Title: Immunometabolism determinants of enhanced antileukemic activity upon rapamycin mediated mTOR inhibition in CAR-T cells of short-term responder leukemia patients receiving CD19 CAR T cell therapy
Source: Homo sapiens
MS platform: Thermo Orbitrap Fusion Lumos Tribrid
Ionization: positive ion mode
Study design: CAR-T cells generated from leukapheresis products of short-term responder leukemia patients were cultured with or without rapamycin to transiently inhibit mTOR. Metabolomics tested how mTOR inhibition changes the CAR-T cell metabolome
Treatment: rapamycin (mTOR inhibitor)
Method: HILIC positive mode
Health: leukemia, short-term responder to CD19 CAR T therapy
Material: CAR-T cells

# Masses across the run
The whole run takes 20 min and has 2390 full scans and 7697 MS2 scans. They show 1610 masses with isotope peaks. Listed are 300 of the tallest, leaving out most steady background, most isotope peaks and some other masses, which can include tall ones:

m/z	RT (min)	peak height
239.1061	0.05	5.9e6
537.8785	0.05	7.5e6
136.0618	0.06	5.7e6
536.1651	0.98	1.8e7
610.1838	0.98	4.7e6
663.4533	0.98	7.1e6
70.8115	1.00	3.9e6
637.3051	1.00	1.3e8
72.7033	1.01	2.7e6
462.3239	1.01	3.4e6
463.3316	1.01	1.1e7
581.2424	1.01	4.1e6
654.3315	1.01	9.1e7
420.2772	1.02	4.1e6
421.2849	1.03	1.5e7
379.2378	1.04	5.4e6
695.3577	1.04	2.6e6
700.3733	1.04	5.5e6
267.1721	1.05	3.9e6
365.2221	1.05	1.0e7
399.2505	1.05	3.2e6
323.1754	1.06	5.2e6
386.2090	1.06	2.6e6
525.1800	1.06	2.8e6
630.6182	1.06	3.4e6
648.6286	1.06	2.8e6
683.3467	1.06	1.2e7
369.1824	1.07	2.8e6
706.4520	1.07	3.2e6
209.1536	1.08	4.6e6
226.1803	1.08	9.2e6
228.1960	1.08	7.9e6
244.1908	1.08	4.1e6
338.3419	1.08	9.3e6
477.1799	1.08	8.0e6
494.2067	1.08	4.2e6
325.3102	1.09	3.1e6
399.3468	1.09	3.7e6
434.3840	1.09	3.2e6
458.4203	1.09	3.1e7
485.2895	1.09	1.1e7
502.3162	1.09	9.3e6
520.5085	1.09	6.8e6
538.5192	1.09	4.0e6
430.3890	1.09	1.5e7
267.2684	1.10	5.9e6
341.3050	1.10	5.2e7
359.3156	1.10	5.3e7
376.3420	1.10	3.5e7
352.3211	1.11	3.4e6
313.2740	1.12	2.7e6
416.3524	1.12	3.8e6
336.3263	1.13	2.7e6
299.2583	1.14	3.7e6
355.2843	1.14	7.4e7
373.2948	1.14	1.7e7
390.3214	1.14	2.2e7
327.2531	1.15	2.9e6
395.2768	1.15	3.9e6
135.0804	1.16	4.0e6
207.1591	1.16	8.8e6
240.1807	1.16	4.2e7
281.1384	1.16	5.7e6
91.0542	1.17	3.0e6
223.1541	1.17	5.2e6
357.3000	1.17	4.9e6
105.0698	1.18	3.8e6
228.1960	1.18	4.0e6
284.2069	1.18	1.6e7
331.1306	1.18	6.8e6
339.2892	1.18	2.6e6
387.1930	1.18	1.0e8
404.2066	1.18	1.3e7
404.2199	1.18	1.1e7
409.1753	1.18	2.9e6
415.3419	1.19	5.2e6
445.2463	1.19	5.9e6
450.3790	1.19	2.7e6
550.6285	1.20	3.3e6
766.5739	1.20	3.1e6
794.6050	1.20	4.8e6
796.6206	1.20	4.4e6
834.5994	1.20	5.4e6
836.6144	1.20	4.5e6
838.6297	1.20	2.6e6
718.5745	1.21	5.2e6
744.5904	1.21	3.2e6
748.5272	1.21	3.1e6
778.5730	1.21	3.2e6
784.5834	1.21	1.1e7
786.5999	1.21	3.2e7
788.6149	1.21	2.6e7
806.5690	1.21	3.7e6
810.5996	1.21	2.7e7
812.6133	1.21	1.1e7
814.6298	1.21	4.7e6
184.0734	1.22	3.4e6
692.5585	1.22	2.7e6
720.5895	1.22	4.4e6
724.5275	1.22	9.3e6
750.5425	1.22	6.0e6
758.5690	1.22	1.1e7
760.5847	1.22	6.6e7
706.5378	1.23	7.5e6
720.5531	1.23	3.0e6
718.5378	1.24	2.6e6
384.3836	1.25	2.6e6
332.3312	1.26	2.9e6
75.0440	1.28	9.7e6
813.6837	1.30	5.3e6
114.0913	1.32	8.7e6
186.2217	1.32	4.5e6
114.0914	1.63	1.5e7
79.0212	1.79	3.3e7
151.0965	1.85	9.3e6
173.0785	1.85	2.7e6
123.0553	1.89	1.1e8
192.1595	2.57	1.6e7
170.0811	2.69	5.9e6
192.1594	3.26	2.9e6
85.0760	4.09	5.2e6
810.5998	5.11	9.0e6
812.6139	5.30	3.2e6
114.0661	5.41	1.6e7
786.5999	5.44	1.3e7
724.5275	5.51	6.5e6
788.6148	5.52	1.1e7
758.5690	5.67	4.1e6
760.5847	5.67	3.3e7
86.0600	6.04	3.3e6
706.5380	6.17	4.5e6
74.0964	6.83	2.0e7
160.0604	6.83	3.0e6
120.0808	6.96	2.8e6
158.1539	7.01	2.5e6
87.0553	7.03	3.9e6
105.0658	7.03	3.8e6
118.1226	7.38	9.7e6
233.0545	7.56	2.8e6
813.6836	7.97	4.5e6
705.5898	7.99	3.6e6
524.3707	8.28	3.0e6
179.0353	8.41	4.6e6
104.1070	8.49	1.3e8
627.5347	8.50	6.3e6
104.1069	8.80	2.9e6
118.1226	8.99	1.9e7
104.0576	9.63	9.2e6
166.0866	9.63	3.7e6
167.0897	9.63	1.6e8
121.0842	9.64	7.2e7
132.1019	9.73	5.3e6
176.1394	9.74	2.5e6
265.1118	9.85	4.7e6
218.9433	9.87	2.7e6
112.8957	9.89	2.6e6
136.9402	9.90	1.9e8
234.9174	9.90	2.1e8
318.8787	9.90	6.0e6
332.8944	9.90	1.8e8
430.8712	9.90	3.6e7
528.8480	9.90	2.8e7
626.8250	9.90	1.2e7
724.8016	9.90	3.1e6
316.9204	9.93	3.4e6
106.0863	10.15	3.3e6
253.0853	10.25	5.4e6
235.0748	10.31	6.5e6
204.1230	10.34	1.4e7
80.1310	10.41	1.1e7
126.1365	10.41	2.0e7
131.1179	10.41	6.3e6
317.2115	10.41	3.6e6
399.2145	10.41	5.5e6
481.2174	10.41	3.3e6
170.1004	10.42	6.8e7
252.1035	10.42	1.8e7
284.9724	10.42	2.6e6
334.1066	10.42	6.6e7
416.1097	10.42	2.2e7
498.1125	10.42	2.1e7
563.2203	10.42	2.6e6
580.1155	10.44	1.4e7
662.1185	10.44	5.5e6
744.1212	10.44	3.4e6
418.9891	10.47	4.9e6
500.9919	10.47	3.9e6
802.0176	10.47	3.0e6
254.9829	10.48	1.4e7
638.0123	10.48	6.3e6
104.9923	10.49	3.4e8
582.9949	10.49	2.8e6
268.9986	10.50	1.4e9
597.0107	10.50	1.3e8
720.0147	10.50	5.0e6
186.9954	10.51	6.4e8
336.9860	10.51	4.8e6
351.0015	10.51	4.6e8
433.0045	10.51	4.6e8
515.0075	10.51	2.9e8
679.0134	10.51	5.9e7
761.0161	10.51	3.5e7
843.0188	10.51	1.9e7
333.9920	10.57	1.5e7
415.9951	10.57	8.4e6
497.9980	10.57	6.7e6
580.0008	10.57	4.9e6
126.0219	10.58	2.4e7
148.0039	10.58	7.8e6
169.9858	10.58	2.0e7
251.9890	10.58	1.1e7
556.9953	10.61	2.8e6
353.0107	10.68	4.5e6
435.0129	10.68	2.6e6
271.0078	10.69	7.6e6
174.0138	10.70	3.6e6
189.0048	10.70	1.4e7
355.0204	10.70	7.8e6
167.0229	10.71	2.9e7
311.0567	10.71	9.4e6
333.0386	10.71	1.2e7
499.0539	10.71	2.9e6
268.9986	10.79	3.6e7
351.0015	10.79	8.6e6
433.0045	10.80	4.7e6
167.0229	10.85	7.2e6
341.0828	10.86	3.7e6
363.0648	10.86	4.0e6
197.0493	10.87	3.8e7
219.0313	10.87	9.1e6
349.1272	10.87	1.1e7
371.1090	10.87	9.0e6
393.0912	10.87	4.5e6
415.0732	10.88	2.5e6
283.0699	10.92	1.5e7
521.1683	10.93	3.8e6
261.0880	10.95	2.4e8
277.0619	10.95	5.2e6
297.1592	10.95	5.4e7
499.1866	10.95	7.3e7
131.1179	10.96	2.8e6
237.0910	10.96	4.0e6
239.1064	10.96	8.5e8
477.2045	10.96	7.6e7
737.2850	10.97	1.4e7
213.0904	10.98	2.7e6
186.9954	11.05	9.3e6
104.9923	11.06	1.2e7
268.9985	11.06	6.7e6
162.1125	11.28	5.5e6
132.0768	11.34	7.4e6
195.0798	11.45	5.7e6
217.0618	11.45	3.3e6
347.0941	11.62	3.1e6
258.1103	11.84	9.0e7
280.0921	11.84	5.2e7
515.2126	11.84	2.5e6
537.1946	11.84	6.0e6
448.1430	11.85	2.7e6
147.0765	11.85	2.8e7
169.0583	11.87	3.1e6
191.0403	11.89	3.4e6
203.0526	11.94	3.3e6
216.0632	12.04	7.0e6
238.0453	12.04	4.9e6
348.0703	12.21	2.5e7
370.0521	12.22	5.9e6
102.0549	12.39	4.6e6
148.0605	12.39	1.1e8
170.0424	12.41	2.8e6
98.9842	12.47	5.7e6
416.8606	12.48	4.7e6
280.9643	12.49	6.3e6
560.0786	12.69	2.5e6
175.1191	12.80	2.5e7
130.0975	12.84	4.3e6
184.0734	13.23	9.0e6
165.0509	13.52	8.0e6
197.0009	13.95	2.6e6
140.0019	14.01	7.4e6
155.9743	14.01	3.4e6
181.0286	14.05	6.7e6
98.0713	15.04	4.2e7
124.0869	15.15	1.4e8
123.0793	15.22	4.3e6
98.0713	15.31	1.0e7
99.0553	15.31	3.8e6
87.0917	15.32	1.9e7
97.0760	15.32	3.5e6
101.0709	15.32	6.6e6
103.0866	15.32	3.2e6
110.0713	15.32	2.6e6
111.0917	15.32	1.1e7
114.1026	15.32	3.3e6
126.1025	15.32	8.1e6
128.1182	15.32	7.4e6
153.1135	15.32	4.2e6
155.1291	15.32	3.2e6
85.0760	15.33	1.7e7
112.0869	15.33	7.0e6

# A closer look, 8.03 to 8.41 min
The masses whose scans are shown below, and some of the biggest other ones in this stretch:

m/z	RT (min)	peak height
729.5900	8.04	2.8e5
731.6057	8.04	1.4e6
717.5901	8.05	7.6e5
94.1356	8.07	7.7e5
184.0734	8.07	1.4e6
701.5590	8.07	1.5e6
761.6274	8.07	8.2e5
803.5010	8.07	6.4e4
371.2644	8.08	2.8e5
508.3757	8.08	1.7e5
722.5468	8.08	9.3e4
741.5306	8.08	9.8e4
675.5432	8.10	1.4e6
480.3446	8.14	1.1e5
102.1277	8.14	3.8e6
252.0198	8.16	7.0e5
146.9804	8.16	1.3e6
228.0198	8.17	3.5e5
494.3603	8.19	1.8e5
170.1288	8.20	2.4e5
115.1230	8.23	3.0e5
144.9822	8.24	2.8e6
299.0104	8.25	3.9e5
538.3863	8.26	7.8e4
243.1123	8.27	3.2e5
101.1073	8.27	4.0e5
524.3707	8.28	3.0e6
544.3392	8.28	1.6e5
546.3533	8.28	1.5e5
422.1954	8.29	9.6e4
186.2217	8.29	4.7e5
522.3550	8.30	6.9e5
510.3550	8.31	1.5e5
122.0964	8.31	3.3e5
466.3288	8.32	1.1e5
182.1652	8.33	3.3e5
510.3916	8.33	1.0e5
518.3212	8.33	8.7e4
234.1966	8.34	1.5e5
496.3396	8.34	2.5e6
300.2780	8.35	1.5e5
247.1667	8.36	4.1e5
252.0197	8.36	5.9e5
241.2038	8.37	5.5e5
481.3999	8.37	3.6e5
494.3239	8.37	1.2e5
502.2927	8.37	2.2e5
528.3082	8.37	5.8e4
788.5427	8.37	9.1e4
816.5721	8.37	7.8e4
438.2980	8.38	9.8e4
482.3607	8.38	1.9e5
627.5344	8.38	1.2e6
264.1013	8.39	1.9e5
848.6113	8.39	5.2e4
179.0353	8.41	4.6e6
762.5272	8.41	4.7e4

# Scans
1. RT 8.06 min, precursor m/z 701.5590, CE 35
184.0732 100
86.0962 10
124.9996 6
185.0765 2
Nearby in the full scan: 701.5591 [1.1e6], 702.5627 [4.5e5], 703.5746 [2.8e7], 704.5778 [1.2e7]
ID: Fragments are those of a sphingomyelin. Mass fits SM 34:2;O2, C39H77N2O6P, as [M+H]+. Sum composition; the individual chains are not resolved.
Peak formulas, by exact mass:
- 86.0962 = C5H12N+
- 124.9996 = C2H6O4P+
- 184.0732 = C5H15NO4P+

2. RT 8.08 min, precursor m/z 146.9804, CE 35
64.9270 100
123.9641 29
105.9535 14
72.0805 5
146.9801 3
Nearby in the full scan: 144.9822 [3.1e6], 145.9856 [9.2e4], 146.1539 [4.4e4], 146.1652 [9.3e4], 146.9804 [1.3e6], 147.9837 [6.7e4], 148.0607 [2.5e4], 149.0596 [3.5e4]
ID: Likely inorganic or metal-containing ion. (p = 0.80)

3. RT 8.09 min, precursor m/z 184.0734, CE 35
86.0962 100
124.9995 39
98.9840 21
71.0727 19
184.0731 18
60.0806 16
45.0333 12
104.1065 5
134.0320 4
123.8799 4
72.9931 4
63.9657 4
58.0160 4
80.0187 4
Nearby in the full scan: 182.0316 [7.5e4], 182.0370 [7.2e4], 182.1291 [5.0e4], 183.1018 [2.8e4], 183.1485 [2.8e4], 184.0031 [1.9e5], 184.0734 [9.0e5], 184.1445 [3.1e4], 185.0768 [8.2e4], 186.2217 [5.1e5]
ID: The ion is C5H15NO4P+. May be an in-source fragment. (p = 1.00).
Peak formulas, by exact mass:
- 45.0333 = C2H5O+ loss of C3H10NO3P
- 60.0806 = C3H10N+ loss of C2H5O4P
- 86.0962 = C5H12N+ loss of H3PO4
- 98.9840 = H4O4P+ loss of C5H11N
- 104.1065 = C5H14NO+ loss of HPO3
- 124.9995 = C2H6O4P+ loss of C3H9N
- 184.0731 = precursor

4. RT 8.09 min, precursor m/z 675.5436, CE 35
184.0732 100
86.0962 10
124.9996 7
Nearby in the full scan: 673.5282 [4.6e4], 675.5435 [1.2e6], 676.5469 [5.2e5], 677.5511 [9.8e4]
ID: Level 3: SM 32:1;O2 | C37H75N2O6P | [M+H]+.
Peak formulas, by exact mass:
- 86.0962 = C5H12N+
- 124.9996 = C2H6O4P+
- 184.0732 = C5H15NO4P+

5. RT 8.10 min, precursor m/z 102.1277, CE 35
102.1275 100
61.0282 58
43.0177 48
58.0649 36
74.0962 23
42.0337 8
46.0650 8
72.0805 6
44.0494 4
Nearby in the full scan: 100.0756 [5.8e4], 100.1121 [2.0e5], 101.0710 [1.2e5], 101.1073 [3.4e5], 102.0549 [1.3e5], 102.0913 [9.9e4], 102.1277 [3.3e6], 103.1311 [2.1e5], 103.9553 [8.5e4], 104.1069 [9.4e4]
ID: The ion is C6H16N+.

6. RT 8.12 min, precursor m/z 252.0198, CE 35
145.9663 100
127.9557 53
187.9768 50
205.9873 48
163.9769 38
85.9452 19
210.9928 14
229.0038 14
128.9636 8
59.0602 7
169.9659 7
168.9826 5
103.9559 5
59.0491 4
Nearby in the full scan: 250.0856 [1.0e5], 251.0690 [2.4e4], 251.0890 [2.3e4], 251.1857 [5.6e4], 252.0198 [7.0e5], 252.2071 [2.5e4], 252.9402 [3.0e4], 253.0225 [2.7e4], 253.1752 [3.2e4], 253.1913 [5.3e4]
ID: Likely inorganic or metal-containing ion. (p = 0.80)

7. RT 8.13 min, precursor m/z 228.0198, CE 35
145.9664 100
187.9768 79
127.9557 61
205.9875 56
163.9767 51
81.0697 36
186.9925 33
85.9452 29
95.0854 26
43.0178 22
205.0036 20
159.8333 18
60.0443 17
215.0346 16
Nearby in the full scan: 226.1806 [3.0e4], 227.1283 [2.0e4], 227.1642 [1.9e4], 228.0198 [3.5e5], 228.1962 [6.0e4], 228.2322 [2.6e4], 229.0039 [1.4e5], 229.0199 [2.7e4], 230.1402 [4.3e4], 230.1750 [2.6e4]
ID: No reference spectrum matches. No formula scored well.

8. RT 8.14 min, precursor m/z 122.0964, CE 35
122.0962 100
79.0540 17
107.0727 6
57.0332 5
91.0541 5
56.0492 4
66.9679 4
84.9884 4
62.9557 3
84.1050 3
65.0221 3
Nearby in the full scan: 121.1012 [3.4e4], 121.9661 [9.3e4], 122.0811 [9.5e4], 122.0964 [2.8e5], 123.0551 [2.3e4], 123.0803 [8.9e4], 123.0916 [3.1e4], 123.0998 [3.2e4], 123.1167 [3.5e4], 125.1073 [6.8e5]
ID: Ion C8H12N+, likely [M+H]+ of C8H11N; structure open. (p = 0.70).
Peak formulas, by exact mass:
- 56.0492 = C3H6N+ loss of C5H6
- 79.0540 = C6H7+ loss of C2H5N
- 91.0541 = C7H7+ loss of CH5N
- 107.0727 = C7H9N+•
- 122.0962 = precursor

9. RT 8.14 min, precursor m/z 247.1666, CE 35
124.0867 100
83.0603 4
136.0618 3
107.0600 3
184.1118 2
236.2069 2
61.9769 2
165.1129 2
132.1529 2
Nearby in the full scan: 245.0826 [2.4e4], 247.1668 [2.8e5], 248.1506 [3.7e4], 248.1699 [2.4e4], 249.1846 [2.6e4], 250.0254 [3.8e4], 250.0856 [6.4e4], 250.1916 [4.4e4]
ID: Tentative composition C12H19N6+. A better scan would help confirm this. (p = 0.73).
Peak formulas, by exact mass:
- 124.0867 = C6H10N3+ loss of C6H9N3

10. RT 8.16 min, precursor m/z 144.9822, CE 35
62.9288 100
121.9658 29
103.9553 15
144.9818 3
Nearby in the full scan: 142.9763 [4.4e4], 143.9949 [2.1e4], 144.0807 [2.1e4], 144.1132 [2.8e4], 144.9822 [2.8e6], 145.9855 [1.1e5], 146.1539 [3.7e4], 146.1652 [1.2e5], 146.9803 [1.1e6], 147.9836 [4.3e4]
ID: Likely inorganic or metal-containing ion. (p = 0.80)

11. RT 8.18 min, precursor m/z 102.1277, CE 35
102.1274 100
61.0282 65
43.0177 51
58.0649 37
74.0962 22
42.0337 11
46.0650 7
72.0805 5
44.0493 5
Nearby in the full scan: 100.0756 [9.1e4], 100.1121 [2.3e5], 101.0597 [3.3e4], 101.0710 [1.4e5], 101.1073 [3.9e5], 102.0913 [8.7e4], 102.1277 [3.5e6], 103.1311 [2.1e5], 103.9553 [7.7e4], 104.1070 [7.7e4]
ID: The ion is C6H16N+.

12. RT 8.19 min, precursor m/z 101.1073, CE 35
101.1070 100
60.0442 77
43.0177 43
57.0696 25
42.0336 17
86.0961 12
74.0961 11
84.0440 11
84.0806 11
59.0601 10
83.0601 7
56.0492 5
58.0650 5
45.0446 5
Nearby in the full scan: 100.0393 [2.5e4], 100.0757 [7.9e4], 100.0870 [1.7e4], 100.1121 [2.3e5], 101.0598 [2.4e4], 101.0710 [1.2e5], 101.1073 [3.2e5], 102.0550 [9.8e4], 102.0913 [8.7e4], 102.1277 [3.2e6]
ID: Ion C5H13N2+, likely [M+H]+ of C5H12N2; structure open.

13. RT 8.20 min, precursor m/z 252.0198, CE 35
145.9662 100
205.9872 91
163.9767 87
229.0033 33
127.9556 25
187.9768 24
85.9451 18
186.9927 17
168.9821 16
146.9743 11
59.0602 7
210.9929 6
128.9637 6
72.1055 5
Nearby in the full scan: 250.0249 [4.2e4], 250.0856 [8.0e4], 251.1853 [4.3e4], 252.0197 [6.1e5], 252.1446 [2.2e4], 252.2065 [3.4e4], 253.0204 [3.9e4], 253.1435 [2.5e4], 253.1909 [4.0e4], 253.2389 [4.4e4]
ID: Likely inorganic or metal-containing ion. (p = 0.80)

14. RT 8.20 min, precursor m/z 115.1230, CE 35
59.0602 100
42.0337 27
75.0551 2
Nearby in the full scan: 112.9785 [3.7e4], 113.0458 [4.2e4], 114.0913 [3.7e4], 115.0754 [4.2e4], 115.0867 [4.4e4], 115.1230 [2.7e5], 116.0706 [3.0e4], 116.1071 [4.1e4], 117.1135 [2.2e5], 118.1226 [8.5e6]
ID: The ion is C6H15N2+. (p = 0.99). Likely class: Organonitrogen compounds.
Peak formulas, by exact mass:
- 42.0337 = C2H4N+ loss of C4H11N
- 59.0602 = C2H7N2+ loss of C4H8

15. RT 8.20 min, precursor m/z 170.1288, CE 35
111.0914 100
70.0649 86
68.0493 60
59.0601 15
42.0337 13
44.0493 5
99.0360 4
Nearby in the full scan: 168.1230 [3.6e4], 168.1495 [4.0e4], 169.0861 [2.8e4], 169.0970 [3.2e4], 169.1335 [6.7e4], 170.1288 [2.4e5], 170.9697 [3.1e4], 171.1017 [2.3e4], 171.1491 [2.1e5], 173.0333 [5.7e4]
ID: Ion C8H16N3O+, likely [M+H]+ of C8H15N3O; structure open. (p = 0.84).
Peak formulas, by exact mass:
- 42.0337 = C2H4N+ loss of C6H12N2O
- 44.0493 = C2H6N+ loss of C6H10N2O
- 59.0601 = C2H7N2+ loss of C6H9NO
- 68.0493 = C4H6N+ loss of C4H10N2O
- 70.0649 = C4H8N+ loss of C4H8N2O
- 111.0914 = C6H11N2+ loss of C2H5NO

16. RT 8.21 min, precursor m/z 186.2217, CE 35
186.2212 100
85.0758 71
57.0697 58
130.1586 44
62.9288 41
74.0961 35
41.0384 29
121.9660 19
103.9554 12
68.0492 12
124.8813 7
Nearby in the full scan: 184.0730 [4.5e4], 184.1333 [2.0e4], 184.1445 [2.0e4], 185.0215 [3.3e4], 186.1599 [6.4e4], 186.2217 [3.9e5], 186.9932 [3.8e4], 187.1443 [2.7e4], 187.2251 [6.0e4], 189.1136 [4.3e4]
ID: The ion is C12H28N+. (p = 1.00). Likely class: Organonitrogen compounds.
Peak formulas, by exact mass:
- 41.0384 = C3H5+
- 57.0697 = C4H9+ loss of C8H19N
- 74.0961 = C4H12N+ loss of C8H16
- 130.1586 = C8H20N+ loss of C4H8
- 186.2212 = precursor

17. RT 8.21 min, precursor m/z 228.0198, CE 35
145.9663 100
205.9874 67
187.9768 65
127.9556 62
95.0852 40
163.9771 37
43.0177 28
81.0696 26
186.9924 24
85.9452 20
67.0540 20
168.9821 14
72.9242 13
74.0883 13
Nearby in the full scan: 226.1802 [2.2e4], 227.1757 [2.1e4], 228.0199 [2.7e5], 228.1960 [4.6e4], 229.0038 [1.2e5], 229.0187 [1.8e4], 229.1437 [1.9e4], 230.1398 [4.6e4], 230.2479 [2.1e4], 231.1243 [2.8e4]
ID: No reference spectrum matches. No formula scored well.

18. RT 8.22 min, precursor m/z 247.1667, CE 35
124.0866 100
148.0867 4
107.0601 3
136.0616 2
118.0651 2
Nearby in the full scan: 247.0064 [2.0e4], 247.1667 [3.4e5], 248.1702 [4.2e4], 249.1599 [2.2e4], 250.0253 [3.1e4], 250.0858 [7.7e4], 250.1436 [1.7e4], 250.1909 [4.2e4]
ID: Tentative composition C12H19N6+. (p = 0.74).
Peak formulas, by exact mass:
- 124.0866 = C6H10N3+ loss of C6H9N3
- 148.0867 = C8H10N3+ loss of C4H9N3

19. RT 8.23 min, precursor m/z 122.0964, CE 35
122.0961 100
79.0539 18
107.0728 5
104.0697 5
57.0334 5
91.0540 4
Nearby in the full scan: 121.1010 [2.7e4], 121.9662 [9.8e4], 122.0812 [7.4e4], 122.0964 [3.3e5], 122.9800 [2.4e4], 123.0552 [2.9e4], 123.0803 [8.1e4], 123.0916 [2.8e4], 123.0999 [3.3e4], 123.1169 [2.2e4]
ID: Ion C8H12N+, likely [M+H]+ of C8H11N; structure open. (p = 0.77).
Peak formulas, by exact mass:
- 79.0539 = C6H7+ loss of C2H5N
- 91.0540 = C7H7+ loss of CH5N
- 107.0728 = C7H9N+•
- 122.0961 = precursor
Chance of each structure for C8H11N [M+H]+:
- 2,4,6-Trimethylpyridine, Cc1cc(C)nc(C)c1: 35%
- 2,6-Xylidine, Cc1cccc(C)c1N: 10%
- not listed: 55%

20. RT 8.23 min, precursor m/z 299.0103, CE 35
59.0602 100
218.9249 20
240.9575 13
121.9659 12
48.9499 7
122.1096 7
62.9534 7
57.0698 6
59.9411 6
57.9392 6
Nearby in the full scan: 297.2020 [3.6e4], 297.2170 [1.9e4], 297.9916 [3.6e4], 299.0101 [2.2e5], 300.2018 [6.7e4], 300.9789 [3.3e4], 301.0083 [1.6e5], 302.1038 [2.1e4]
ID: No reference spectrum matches. Candidate ion formulas, none certain: C7H12N2O7PS+ 0.08. Low-mass fragments fit 59.0602 C2H7N2+, 57.0698 C4H9+.

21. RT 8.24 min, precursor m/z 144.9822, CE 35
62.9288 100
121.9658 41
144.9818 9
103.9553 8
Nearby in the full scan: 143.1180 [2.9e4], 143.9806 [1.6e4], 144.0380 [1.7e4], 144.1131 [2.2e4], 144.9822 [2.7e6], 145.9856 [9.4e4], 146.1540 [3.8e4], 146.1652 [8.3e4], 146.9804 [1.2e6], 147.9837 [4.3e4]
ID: Likely inorganic or metal-containing ion. (p = 0.80)

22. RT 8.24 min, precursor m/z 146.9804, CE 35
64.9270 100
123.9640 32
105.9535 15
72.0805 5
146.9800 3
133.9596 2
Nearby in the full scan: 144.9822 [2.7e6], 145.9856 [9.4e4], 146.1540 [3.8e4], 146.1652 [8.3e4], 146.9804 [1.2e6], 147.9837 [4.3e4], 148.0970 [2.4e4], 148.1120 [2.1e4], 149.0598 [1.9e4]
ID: Likely inorganic or metal-containing ion. (p = 0.80)

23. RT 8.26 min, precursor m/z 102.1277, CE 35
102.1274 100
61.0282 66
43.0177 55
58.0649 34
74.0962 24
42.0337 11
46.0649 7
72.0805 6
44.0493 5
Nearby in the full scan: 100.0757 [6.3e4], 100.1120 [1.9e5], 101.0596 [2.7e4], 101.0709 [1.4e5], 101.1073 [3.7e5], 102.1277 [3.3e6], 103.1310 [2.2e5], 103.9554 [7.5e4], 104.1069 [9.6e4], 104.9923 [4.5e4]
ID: The ion is C6H16N+.

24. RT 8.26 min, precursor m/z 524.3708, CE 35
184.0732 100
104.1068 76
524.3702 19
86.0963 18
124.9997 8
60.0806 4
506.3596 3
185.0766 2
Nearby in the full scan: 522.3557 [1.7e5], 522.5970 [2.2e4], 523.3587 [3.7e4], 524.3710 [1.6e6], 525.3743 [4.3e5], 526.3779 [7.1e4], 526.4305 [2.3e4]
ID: LPC 18:0, C26H54NO7P, [M+H]+; lysophosphatidylcholine by its class-specific fragments.
Peak formulas, by exact mass:
- 60.0806 = C3H10N+
- 86.0963 = C5H12N+
- 104.1068 = C5H14NO+
- 124.9997 = C2H6O4P+
- 184.0732 = C5H15NO4P+
- 524.3702 = precursor

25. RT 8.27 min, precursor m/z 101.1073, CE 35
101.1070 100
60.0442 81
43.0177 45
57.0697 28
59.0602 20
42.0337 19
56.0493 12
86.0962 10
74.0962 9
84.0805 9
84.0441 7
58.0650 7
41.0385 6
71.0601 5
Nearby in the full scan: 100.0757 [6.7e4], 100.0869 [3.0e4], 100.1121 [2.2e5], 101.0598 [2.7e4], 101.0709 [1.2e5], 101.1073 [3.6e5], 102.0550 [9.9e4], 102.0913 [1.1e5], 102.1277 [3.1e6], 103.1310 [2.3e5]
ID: Ion C5H13N2+, likely [M+H]+ of C5H12N2; structure open.

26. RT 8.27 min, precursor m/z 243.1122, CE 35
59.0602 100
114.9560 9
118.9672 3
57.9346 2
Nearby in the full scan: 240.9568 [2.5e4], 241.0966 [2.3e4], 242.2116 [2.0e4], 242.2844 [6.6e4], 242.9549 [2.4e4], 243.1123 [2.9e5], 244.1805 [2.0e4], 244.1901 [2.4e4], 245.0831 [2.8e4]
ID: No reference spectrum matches. Candidate ion formulas, none certain: C14H15N2O2+ 0.24. Low-mass fragments fit 59.0602 C2H7N2+.

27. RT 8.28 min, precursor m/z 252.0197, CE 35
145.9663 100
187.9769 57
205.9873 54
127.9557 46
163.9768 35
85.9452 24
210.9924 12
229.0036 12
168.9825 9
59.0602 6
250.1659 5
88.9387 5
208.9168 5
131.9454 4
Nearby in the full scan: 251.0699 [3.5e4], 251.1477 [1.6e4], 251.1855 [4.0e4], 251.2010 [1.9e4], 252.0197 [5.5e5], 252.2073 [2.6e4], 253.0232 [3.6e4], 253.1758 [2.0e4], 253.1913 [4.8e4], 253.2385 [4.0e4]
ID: Likely inorganic or metal-containing ion. (p = 0.80)

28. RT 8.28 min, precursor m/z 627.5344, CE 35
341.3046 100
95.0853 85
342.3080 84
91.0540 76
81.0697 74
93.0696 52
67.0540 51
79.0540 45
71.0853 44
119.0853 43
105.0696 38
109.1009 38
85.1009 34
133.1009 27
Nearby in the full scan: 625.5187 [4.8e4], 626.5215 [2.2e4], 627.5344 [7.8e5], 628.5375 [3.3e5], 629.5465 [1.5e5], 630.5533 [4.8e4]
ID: Tentative composition C41H71O4+. (p = 0.52).
Peak formulas, by exact mass:
- 67.0540 = C5H7+
- 71.0853 = C5H11+
- 79.0540 = C6H7+
- 81.0697 = C6H9+
- 85.1009 = C6H13+
- 91.0540 = C7H7+
- 93.0696 = C7H9+
- 95.0853 = C7H11+
- 105.0696 = C8H9+
- 109.1009 = C8H13+
- 119.0853 = C9H11+
- 133.1009 = C10H13+
- 341.3046 = C21H41O3+

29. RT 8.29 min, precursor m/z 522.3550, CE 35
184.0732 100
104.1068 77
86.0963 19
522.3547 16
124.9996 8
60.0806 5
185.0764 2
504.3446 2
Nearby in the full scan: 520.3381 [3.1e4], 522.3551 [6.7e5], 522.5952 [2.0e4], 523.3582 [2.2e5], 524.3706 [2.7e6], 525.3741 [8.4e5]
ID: LPC 18:1, C26H52NO7P, [M+H]+; lysophosphatidylcholine by its class-specific fragments. Double-bond position and branching are not determined.
Peak formulas, by exact mass:
- 60.0806 = C3H10N+
- 86.0963 = C5H12N+
- 104.1068 = C5H14NO+
- 124.9996 = C2H6O4P+
- 184.0732 = C5H15NO4P+
- 522.3547 = precursor

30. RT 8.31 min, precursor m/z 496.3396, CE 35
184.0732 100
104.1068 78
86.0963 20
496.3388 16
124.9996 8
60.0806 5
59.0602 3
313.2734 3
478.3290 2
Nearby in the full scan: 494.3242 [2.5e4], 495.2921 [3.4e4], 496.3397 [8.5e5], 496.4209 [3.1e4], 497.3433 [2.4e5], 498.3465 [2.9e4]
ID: LPC 16:0, C24H50NO7P, [M+H]+; lysophosphatidylcholine by its class-specific fragments. The spectrum gives chain length, not branching or attachment site.
Peak formulas, by exact mass:
- 60.0806 = C3H10N+
- 86.0963 = C5H12N+
- 104.1068 = C5H14NO+
- 124.9996 = C2H6O4P+
- 184.0732 = C5H15NO4P+
- 496.3388 = precursor

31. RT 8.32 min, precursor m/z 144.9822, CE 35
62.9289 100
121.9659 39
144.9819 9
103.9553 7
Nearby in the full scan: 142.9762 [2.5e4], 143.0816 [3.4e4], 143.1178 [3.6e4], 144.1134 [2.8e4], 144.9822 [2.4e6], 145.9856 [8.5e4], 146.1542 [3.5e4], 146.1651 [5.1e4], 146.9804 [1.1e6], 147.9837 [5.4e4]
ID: Likely inorganic or metal-containing ion. (p = 0.80)

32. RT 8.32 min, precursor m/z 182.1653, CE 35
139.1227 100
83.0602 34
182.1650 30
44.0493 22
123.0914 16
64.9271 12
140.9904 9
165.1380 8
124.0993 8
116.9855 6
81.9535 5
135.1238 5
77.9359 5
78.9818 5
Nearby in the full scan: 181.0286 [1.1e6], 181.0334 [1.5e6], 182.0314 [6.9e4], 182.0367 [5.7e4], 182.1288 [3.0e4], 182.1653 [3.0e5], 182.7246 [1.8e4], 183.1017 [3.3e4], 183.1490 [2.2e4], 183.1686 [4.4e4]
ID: Tentative composition C10H20N3+. (p = 0.87).
Peak formulas, by exact mass:
- 44.0493 = C2H6N+ loss of C8H14N2
- 83.0602 = C4H7N2+ loss of C6H13N
- 123.0914 = C7H11N2+ loss of C3H9N
- 139.1227 = C8H15N2+ loss of C2H5N
- 165.1380 = C10H17N2+ loss of NH3
- 182.1650 = precursor

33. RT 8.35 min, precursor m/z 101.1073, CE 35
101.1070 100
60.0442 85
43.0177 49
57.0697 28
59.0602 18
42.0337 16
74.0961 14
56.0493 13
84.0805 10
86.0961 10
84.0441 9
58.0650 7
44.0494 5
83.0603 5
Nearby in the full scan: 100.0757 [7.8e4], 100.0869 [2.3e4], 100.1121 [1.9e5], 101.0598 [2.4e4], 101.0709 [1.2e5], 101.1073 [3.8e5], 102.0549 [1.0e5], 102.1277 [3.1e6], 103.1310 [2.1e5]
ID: Ion C5H13N2+, likely [M+H]+ of C5H12N2; structure open.

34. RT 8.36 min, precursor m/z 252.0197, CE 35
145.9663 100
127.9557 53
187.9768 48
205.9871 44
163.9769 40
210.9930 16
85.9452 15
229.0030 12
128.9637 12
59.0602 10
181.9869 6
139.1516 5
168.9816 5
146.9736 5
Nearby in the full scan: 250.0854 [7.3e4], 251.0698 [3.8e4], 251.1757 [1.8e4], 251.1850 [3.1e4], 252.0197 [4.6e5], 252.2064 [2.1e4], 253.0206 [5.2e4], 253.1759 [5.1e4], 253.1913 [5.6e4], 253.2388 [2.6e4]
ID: Likely inorganic or metal-containing ion. (p = 0.80)

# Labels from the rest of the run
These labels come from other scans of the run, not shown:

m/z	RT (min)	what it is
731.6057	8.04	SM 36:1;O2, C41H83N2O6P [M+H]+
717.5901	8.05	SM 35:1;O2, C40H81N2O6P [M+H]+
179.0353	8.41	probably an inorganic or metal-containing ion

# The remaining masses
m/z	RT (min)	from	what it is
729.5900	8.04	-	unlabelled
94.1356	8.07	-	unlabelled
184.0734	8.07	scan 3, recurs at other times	C5H15NO4P+ (perhaps background, or a peak's tail)
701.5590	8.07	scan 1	SM 34:2;O2, C39H77N2O6P [M+H]+
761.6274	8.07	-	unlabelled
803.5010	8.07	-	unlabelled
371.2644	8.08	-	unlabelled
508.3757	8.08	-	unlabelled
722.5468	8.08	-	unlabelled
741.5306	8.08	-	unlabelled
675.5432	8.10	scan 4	SM 32:1;O2, C37H75N2O6P [M+H]+
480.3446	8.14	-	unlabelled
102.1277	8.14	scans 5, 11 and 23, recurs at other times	probably C6H16N+ (perhaps background, or a peak's tail)
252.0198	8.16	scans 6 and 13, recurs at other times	probably an inorganic or metal-containing ion (perhaps background, or a peak's tail)
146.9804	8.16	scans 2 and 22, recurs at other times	probably an inorganic or metal-containing ion (perhaps background, or a peak's tail)
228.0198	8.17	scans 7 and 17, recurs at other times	unlabelled (perhaps background, or a peak's tail)
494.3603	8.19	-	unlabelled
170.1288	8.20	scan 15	probably C8H15N3O [M+H]+
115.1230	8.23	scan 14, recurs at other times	C6H15N2+ (perhaps background, or a peak's tail)
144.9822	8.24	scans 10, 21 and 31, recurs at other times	probably an inorganic or metal-containing ion (perhaps background, or a peak's tail)
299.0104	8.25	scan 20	unlabelled
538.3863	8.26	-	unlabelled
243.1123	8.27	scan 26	unlabelled
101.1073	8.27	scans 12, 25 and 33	probably C5H12N2 [M+H]+
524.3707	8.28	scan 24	LPC 18:0, C26H54NO7P [M+H]+
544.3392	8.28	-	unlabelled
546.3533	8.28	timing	probably [M+Na]+ of the molecule that gives 524.3707 (LPC 18:0)
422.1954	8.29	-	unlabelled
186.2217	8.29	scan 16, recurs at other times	C12H28N+ (perhaps background, or a peak's tail)
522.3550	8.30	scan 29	LPC 18:1, C26H52NO7P [M+H]+
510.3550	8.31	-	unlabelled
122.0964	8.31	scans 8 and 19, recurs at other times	probably C8H11N [M+H]+ (perhaps background, or a peak's tail)
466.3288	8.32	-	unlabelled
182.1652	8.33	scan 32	tentatively C10H20N3+
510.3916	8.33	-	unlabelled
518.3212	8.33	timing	probably [M+Na]+ of the molecule that gives 496.3396 (LPC 16:0)
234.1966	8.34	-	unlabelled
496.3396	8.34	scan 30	LPC 16:0, C24H50NO7P [M+H]+
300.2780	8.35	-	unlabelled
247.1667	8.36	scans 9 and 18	tentatively C12H19N6+
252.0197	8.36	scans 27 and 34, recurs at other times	probably an inorganic or metal-containing ion (perhaps background, or a peak's tail)
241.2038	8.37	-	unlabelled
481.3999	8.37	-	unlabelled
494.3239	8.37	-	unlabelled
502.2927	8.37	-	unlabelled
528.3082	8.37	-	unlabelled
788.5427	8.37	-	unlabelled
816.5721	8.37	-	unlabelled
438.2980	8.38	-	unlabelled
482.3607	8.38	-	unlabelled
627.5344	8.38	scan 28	tentatively C41H71O4+
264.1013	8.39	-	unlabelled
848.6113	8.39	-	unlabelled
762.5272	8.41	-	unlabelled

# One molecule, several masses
- At 8.28 min, 2 masses probably come from one molecule, LPC 18:0 (C26H54NO7P): 524.3707 [M+H]+ and 546.3533 [M+Na]+.
- At 8.34 min, 2 masses probably come from one molecule, LPC 16:0 (C24H50NO7P): 496.3396 [M+H]+ and 518.3212 [M+Na]+.